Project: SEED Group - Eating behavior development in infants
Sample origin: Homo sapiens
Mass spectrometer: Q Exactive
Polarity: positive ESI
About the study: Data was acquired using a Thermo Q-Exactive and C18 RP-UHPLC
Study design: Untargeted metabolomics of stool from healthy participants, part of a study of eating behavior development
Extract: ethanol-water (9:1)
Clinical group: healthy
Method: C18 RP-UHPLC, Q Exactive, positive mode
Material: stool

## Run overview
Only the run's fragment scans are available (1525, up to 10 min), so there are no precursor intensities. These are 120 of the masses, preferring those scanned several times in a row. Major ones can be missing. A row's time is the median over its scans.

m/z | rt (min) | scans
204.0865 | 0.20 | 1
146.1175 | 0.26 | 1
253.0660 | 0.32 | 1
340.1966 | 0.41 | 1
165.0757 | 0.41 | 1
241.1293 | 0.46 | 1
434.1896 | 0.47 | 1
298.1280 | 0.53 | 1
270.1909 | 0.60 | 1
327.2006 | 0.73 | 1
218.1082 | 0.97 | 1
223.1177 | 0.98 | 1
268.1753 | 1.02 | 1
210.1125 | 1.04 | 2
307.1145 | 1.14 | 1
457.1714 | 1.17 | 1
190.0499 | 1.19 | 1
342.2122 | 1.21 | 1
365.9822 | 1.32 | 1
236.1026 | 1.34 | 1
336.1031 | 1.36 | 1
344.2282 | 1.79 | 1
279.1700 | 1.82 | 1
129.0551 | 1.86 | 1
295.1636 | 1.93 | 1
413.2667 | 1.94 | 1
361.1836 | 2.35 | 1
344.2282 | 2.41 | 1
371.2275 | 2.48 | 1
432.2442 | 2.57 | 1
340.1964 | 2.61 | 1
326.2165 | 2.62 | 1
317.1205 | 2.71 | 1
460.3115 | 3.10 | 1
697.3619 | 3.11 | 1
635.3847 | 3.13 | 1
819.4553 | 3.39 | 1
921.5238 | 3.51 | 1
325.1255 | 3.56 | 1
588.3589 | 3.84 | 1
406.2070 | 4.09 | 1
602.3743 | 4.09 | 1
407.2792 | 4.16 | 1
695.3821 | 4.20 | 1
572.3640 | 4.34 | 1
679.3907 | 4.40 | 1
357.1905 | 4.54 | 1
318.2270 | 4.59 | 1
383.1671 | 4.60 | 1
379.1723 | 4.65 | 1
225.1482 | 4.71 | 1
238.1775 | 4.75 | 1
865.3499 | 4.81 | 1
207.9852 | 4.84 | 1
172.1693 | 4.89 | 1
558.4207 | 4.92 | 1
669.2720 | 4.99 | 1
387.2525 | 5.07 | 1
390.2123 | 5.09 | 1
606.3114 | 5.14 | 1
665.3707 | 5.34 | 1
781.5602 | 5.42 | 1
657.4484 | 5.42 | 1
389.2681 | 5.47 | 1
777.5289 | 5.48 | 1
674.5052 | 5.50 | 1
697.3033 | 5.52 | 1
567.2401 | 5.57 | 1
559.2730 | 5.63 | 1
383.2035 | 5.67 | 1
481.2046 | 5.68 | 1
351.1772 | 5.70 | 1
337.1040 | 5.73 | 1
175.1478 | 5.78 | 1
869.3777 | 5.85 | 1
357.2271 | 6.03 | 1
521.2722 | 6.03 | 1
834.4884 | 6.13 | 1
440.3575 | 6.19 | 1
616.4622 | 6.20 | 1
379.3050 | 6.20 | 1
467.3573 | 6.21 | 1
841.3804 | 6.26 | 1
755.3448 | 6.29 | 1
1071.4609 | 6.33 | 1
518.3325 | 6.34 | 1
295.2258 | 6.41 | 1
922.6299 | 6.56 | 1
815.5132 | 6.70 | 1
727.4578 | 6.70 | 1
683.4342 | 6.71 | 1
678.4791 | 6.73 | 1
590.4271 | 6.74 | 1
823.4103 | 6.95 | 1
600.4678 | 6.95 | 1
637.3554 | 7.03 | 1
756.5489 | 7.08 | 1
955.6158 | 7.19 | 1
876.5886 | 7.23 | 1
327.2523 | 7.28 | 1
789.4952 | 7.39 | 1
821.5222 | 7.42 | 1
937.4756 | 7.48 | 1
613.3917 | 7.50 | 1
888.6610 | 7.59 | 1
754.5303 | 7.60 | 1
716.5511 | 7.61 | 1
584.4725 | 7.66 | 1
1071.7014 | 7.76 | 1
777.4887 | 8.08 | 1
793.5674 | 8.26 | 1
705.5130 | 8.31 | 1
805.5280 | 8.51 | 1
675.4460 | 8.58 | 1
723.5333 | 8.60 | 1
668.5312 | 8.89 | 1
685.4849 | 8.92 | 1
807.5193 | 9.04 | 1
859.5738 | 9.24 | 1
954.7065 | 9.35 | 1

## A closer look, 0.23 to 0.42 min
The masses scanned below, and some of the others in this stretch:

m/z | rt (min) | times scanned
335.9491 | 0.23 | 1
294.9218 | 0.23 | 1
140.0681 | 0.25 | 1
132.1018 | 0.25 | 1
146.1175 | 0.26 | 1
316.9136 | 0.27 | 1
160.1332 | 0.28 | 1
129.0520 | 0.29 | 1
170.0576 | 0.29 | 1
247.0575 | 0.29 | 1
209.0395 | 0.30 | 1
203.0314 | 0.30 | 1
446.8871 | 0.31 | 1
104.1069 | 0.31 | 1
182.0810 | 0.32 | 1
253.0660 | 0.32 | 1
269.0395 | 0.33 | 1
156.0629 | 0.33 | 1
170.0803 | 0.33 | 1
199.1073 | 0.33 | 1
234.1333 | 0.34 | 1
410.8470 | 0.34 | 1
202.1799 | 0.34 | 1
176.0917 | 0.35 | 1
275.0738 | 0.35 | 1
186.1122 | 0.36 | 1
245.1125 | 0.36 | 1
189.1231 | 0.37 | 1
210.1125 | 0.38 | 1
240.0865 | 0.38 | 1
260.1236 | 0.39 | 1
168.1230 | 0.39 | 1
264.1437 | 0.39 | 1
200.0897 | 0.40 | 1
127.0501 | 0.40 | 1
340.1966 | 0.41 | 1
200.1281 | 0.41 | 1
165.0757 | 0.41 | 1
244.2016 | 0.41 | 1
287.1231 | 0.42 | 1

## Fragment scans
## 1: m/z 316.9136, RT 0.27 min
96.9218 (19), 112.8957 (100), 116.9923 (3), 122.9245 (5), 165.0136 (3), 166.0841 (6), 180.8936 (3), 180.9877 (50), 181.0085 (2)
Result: Reads as inorganic or metal-containing ion. (p = 0.65)

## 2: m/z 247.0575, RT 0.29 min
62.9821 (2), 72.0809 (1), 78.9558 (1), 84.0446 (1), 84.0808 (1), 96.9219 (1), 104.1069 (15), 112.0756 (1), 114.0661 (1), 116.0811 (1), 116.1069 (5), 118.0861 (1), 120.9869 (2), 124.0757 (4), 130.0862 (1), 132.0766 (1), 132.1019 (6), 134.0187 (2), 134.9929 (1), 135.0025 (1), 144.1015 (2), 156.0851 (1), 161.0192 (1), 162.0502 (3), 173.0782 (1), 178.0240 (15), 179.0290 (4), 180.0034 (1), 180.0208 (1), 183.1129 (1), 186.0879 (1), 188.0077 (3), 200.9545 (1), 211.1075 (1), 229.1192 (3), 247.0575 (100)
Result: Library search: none. No confident formula. Small ions: 118.0861 C5H12NO2+, 116.0811 C4H10N3O+, 72.0809 C4H10N+.

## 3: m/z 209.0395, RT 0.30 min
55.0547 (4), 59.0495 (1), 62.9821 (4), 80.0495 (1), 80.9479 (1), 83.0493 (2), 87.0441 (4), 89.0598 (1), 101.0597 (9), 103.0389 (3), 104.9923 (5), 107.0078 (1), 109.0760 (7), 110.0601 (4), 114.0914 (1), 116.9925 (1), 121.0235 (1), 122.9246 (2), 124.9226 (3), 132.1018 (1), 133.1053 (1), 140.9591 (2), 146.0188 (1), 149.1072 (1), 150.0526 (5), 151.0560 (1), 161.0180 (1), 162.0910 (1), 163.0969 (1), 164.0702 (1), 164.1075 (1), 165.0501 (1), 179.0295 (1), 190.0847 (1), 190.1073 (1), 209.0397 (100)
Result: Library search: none. No confident formula. Precursor loses CH2O to 179.0295, CO2 to 165.0501, C6H10O4 to 62.9821. Small ions: 110.0601 C6H8NO+, 83.0493 C5H7O+, 80.0495 C5H6N+, 55.0547 C4H7+.

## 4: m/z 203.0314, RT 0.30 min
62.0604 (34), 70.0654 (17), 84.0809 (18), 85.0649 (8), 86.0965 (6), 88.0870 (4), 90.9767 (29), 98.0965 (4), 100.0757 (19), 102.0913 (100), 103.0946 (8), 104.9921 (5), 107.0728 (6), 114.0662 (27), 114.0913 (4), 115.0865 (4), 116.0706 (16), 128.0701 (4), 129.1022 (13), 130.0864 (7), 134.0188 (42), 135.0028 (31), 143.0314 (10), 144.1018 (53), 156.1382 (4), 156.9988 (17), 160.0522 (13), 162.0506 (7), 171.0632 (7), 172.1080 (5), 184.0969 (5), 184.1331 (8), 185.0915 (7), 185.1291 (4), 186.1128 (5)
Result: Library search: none. No confident formula. Small ions: 70.0654 C4H8N+. Commonly read as 70.0654 (proline immonium), though other structures fit.

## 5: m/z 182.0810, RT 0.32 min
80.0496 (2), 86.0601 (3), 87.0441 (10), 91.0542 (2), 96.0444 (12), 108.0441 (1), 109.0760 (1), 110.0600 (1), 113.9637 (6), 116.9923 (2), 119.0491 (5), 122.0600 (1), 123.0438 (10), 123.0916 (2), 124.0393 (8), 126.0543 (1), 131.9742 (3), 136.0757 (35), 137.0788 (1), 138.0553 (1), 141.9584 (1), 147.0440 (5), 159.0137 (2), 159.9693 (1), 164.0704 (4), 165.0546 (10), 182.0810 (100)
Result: Tentative: Tyrosine (C9H11NO3, [M+H]+), NC(Cc1ccc(O)cc1)C(=O)O, or a close isomer.
Peak assignments:
m/z 91.0542 C7H7+ (C2H5NO3 lost)
m/z 119.0491 C8H7O+ (CH5NO2 lost)
m/z 123.0438 C7H7O2+ (C2H5NO lost)
m/z 136.0757 C8H10NO+ (CH2O2 lost)
m/z 147.0440 C9H7O2+ (H2O + NH3 lost)
m/z 165.0546 C9H9O3+ (NH3 lost)
m/z 182.0810 C9H12NO3+ (precursor)

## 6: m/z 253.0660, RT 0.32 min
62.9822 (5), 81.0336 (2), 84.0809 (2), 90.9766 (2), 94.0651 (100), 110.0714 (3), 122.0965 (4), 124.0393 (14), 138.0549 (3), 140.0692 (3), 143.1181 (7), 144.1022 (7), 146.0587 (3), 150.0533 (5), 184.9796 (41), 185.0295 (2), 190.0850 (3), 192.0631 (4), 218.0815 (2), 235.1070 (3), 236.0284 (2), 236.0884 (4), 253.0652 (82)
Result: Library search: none. No confident formula. Small ions: 124.0393 C6H6NO2+, 94.0651 C6H8N+.

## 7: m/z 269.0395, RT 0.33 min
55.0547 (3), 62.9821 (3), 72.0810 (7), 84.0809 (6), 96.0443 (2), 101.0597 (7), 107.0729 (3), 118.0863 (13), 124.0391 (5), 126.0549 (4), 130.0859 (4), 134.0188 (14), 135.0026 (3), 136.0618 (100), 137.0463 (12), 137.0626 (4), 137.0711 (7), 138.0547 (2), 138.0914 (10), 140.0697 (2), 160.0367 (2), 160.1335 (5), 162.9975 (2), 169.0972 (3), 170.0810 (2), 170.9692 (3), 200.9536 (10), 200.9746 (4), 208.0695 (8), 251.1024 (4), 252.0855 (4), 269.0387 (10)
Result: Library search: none. No confident formula.

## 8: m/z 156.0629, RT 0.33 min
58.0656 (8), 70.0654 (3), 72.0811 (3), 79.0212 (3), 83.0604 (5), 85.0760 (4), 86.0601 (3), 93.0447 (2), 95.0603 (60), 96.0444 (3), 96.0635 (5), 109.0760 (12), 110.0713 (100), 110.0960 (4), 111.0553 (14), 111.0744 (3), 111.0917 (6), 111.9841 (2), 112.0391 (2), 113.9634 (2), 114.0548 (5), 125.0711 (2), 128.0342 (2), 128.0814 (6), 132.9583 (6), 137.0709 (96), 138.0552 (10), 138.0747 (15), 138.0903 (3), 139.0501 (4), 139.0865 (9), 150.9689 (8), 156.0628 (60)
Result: The ion is C5H11NNaO3+. Another ion of the same compound would help confirm this.

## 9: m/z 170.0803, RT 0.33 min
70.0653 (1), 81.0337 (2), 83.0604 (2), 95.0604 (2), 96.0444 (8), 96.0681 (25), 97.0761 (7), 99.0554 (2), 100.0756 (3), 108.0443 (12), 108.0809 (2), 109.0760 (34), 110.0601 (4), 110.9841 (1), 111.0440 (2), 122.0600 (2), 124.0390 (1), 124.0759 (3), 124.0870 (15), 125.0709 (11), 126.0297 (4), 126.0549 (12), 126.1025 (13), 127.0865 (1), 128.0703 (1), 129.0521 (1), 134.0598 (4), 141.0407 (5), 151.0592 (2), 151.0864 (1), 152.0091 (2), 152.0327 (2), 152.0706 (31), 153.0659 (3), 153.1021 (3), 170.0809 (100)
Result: The ion is C8H12NO3+.

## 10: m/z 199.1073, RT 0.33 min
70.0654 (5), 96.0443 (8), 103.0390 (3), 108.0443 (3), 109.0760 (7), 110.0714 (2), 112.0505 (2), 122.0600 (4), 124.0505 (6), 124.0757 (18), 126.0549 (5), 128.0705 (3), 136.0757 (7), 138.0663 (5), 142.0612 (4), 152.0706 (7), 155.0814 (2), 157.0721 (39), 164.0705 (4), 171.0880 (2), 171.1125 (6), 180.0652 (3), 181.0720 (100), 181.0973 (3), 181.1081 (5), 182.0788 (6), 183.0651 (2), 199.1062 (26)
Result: Comes out with scan 5, and together they fit one molecule, C9H11NO3, as [M+H]+ there and [M+NH4]+ here. The ion is then C9H15N2O3+.

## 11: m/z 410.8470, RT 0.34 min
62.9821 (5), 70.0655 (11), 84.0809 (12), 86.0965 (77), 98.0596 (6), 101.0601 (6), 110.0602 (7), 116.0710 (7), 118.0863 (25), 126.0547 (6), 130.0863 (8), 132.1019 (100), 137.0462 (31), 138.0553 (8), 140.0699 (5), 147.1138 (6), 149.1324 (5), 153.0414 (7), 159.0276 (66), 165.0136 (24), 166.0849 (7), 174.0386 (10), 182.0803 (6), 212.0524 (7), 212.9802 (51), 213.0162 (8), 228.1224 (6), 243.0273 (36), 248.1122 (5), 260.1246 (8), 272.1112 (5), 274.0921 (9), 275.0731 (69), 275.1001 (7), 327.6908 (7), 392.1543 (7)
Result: Reads as inorganic or metal-containing ion. This scan alone may not settle the call. (p = 0.78)

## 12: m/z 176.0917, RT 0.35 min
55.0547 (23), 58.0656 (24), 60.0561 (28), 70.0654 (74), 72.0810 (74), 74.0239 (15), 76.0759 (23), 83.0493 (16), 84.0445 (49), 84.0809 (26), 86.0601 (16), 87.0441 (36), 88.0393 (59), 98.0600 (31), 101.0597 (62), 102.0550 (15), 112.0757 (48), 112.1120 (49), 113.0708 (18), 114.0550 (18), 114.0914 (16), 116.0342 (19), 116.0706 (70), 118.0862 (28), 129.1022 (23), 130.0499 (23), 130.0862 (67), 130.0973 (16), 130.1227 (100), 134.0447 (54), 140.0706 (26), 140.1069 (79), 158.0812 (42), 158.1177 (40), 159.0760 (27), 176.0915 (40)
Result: Likely formula C7H13NO4 ([M+H]+, ion C7H14NO4+). (p = 0.98).
Peak assignments:
m/z 55.0547 C4H7+
m/z 58.0656 C3H8N+
m/z 70.0654 C4H8N+
m/z 72.0810 C4H10N+
m/z 74.0239 C2H4NO2+
m/z 76.0759 C3H10NO+
m/z 83.0493 C5H7O+ (C2H7NO3 lost)
m/z 84.0445 C4H6NO+ (C3H8O3 lost)
m/z 84.0809 C5H10N+ (C2H4O4 lost)
m/z 86.0601 C4H8NO+ (C3H6O3 lost)
m/z 87.0441 C4H7O2+ (C3H7NO2 lost)
m/z 88.0393 C3H6NO2+ (C4H8O2 lost)
m/z 98.0600 C5H8NO+ (C2H6O3 lost)
m/z 101.0597 C5H9O2+ (C2H5NO2 lost)
m/z 102.0550 C4H8NO2+ (C3H6O2 lost)
m/z 112.0757 C6H10NO+ (CH2O2 + H2O lost)
m/z 114.0550 C5H8NO2+ (C2H6O2 lost)
m/z 114.0914 C6H12NO+ (CH2O3 lost)
m/z 116.0342 C4H6NO3+ (C3H8O lost)
m/z 116.0706 C5H10NO2+ (C2H4O2 lost)
m/z 118.0862 C5H12NO2+ (C2H2O2 lost)
m/z 130.0499 C5H8NO3+ (C2H6O lost)
m/z 130.0862 C6H12NO2+ (CH2O2 lost)
m/z 134.0447 C4H8NO4+ (C3H6 lost)
m/z 140.0706 C7H10NO2+ (2 H2O lost)
m/z 158.0812 C7H12NO3+ (H2O lost)
m/z 176.0915 C7H14NO4+ (precursor)

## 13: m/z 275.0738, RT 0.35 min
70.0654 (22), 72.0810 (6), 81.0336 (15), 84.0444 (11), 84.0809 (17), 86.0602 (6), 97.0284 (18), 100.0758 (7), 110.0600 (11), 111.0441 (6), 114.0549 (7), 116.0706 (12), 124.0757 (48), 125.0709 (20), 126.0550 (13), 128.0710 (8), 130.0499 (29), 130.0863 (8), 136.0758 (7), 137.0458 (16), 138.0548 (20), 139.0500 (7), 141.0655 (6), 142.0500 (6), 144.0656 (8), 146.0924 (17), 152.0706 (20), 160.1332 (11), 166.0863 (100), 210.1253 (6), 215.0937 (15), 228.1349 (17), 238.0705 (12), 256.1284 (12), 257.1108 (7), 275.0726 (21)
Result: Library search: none. No confident formula. Small ions: 152.0706 C8H10NO2+, 144.0656 C6H10NO3+, 142.0500 C6H8NO3+, 141.0655 C6H9N2O2+, 139.0500 C6H7N2O2+, 130.0499 C5H8NO3+, 128.0710 C6H10NO2+, 126.0550 C6H8NO2+, 124.0757 C7H10NO+, 116.0706 C5H10NO2+, 114.0549 C5H8NO2+, 111.0441 C6H7O2+, 110.0600 C6H8NO+, 100.0758 C5H10NO+, 97.0284 C5H5O2+, 86.0602 C4H8NO+, 84.0809 C5H10N+, 84.0444 C4H6NO+, 81.0336 C5H5O+, 72.0810 C4H10N+, 70.0654 C4H8N+. Commonly read as 84.0809 (lysine or pipecolate immonium), 70.0654 (proline immonium), though other structures fit.

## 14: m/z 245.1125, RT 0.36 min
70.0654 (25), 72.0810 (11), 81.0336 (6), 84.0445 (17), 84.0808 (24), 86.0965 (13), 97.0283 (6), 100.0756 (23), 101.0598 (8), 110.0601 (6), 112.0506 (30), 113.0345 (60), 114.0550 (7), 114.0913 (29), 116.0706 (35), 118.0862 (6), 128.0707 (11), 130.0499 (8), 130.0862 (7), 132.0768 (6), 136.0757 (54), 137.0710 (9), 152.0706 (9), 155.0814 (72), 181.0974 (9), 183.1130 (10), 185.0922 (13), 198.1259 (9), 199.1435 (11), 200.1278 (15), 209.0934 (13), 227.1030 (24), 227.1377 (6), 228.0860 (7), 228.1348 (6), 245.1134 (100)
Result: Likely formula C10H16N2O5 ([M+H]+, ion C10H17N2O5+). (p = 0.72). Class: Carboxylic acids and derivatives.
Peak assignments:
m/z 70.0654 C4H8N+
m/z 72.0810 C4H10N+
m/z 81.0336 C5H5O+
m/z 84.0445 C4H6NO+
m/z 84.0808 C5H10N+
m/z 86.0965 C5H12N+
m/z 97.0283 C5H5O2+
m/z 100.0756 C5H10NO+
m/z 101.0598 C5H9O2+
m/z 110.0601 C6H8NO+
m/z 113.0345 C4H5N2O2+
m/z 114.0913 C6H12NO+
m/z 116.0706 C5H10NO2+
m/z 118.0862 C5H12NO2+
m/z 128.0707 C6H10NO2+
m/z 130.0499 C5H8NO3+
m/z 130.0862 C6H12NO2+
m/z 136.0757 C8H10NO+
m/z 137.0710 C7H9N2O+
m/z 152.0706 C8H10NO2+ (C2H7NO3 lost)
m/z 155.0814 C7H11N2O2+ (C3H6O3 lost)
m/z 181.0974 C9H13N2O2+ (CH2O2 + H2O lost)
m/z 183.1130 C9H15N2O2+ (CH2O3 lost)
m/z 185.0922 C8H13N2O3+ (C2H4O2 lost)
m/z 227.1030 C10H15N2O4+ (H2O lost)
m/z 228.0860 C10H14NO5+ (NH3 lost)
m/z 245.1134 C10H17N2O5+ (precursor)

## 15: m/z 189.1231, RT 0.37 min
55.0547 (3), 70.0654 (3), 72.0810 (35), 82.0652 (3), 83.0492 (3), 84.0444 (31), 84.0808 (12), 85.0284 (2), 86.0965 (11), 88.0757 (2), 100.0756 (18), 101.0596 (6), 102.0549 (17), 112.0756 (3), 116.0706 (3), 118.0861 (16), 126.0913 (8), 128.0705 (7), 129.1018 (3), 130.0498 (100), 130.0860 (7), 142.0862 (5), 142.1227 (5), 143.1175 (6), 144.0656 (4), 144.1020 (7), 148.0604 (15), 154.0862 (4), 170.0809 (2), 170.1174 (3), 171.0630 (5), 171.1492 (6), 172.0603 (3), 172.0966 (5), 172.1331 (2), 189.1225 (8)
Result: Likely formula C8H16N2O3 ([M+H]+, ion C8H17N2O3+). (p = 0.75).
Peak assignments:
m/z 72.0810 C4H10N+
m/z 84.0444 C4H6NO+
m/z 84.0808 C5H10N+
m/z 86.0965 C5H12N+
m/z 100.0756 C5H10NO+ (C3H7NO2 lost)
m/z 101.0596 C5H9O2+ (C3H8N2O lost)
m/z 102.0549 C4H8NO2+ (C4H9NO lost)
m/z 118.0861 C5H12NO2+ (C3H5NO lost)
m/z 126.0913 C7H12NO+ (CH5NO2 lost)
m/z 128.0705 C6H10NO2+ (C2H7NO lost)
m/z 130.0498 C5H8NO3+ (C3H9N lost)
m/z 130.0860 C6H12NO2+ (C2H5NO lost)
m/z 142.0862 C7H12NO2+ (CH5NO lost)
m/z 143.1175 C7H15N2O+ (CH2O2 lost)
m/z 144.0656 C6H10NO3+ (C2H7N lost)
m/z 144.1020 C7H14NO2+ (CH3NO lost)
m/z 154.0862 C8H12NO2+ (H2O + NH3 lost)
m/z 172.0966 C8H14NO3+ (NH3 lost)
m/z 189.1225 C8H17N2O3+ (precursor)

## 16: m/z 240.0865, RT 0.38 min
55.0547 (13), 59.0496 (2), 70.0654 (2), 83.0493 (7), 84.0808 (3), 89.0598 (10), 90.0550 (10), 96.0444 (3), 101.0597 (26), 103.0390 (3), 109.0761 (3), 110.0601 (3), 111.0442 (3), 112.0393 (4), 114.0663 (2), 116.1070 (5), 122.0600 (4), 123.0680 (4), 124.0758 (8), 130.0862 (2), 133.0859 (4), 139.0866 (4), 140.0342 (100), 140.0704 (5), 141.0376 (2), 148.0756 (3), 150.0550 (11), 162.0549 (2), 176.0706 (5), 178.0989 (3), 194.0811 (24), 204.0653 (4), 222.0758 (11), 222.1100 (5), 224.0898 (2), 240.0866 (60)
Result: Likely formula C11H13NO5 ([M+H]+, ion C11H14NO5+). (p = 0.94). Class: Pyridines and derivatives.
Peak assignments:
m/z 55.0547 C4H7+
m/z 83.0493 C5H7O+
m/z 89.0598 C4H9O2+
m/z 90.0550 C3H8NO2+
m/z 101.0597 C5H9O2+
m/z 112.0393 C5H6NO2+
m/z 124.0758 C7H10NO+
m/z 140.0342 C6H6NO3+
m/z 140.0704 C7H10NO2+
m/z 150.0550 C8H8NO2+ (C3H6O3 lost)
m/z 176.0706 C10H10NO2+ (CH2O2 + H2O lost)
m/z 194.0811 C10H12NO3+ (CH2O2 lost)
m/z 222.0758 C11H12NO4+ (H2O lost)
m/z 240.0866 C11H14NO5+ (precursor)

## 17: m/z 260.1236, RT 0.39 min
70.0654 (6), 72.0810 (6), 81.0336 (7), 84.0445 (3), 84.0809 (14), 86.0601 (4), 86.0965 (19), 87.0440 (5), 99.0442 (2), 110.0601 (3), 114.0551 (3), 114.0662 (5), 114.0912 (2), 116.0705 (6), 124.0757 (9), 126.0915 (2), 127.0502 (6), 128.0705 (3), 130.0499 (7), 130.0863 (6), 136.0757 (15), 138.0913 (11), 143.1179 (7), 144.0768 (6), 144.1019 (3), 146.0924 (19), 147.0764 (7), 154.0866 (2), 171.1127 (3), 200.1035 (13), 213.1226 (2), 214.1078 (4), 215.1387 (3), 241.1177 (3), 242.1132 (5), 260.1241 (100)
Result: Best ion formula, uncertain: C10H18N3O5+. (p = 0.87).
Peak assignments:
m/z 70.0654 C4H8N+
m/z 72.0810 C4H10N+
m/z 81.0336 C5H5O+
m/z 84.0445 C4H6NO+
m/z 84.0809 C5H10N+
m/z 86.0601 C4H8NO+
m/z 86.0965 C5H12N+
m/z 87.0440 C4H7O2+
m/z 99.0442 C5H7O2+
m/z 110.0601 C6H8NO+
m/z 114.0551 C5H8NO2+
m/z 114.0662 C4H8N3O+
m/z 114.0912 C6H12NO+
m/z 116.0705 C5H10NO2+
m/z 124.0757 C7H10NO+
m/z 126.0915 C7H12NO+
m/z 127.0502 C5H7N2O2+
m/z 128.0705 C6H10NO2+
m/z 130.0499 C5H8NO3+
m/z 130.0863 C6H12NO2+
m/z 136.0757 C8H10NO+
m/z 138.0913 C8H12NO+
m/z 143.1179 C7H15N2O+
m/z 144.0768 C5H10N3O2+
m/z 144.1019 C7H14NO2+
m/z 146.0924 C5H12N3O2+
m/z 147.0764 C5H11N2O3+
m/z 154.0866 C8H12NO2+
m/z 171.1127 C8H15N2O2+ (C2H3NO3 lost)
m/z 200.1035 C8H14N3O3+ (C2H4O2 lost)
m/z 242.1132 C10H16N3O4+ (H2O lost)
m/z 260.1241 C10H18N3O5+ (precursor)
Possible structures (probability):
25% Thymidine, Cc1cn(C2CC(O)C(CO)O2)c(=O)[nH]c1=O as [M+NH4]+
7% Cc1cn(C2OCC(O)C2CO)c(=O)nc1O as [M+NH4]+
5% 5-Methyl-3-deoxyuridine, Cc1cn(C2OC(CO)CC2O)c(=O)[nH]c1=O as [M+NH4]+
4% CC(=O)NC(C)C(=O)NC(CCC(N)=O)C(=O)O as [M+H]+
59% not listed

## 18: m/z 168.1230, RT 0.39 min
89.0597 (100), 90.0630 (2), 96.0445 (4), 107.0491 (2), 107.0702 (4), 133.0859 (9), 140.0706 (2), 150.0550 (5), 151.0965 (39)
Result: [M+NH4]+ of C6H14O4, probably Triethylene glycol, OCCOCCOCCO. (p = 0.81). Class: Organooxygen compounds.
Peak assignments:
m/z 89.0597 C4H9O2+ (piece *CCOCCO)
m/z 107.0702 C4H11O3+ (piece *OCCOCCO)
m/z 151.0965 C6H15O4+ (NH3 lost)
Possible structures for C6H14O4 [M+NH4]+ (probability):
81% Triethylene glycol, OCCOCCOCCO
19% not listed

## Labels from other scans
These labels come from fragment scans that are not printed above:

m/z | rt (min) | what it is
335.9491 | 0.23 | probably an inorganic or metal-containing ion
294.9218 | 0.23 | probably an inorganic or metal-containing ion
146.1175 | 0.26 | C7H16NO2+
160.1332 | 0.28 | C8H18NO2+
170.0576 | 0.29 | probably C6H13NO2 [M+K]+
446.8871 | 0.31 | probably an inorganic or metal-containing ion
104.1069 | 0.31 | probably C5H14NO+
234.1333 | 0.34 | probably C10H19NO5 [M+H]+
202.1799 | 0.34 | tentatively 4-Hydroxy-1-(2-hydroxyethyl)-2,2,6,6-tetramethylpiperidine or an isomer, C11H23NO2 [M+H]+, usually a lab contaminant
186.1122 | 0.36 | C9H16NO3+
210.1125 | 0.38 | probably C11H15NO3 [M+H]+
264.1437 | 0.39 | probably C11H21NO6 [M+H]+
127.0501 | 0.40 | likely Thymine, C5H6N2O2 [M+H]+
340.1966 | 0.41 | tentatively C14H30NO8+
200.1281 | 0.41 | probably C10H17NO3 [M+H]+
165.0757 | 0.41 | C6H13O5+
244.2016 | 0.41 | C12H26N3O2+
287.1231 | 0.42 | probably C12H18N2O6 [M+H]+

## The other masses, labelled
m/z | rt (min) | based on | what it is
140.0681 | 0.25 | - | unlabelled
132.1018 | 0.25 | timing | probably [M+H]+ of the molecule that gives 170.0576 (C6H13NO2)
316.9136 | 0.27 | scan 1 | probably an inorganic or metal-containing ion
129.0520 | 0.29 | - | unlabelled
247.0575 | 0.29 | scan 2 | unlabelled
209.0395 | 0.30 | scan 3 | unlabelled
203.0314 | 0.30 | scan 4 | unlabelled
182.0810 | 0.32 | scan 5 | tentatively Tyrosine or an isomer, C9H11NO3 [M+H]+
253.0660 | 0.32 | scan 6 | unlabelled
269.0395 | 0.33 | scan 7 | unlabelled
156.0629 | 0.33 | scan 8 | probably C5H11NNaO3+
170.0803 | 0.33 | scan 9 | probably C8H12NO3+
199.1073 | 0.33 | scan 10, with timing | probably [M+NH4]+ of the molecule that gives 182.0810 (tentatively Tyrosine or an isomer)
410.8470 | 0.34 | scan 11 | probably an inorganic or metal-containing ion
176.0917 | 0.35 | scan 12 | probably C7H13NO4 [M+H]+
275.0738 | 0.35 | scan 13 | unlabelled
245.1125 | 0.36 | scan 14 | probably C10H16N2O5 [M+H]+
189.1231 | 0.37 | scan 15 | probably C8H16N2O3 [M+H]+
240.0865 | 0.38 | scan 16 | probably C11H13NO5 [M+H]+
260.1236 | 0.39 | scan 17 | tentatively C10H18N3O5+
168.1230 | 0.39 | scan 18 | likely Triethylene glycol, C6H14O4 [M+NH4]+, usually a lab contaminant
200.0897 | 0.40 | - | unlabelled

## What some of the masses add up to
- At 0.29 min, 2 masses probably come from one molecule, C6H13NO2: 170.0576 [M+K]+ and 132.1018 [M+H]+.
- At 0.32 min, 2 masses probably come from one molecule, tentatively Tyrosine or an isomer (C9H11NO3): 182.0810 [M+H]+ and 199.1073 [M+NH4]+.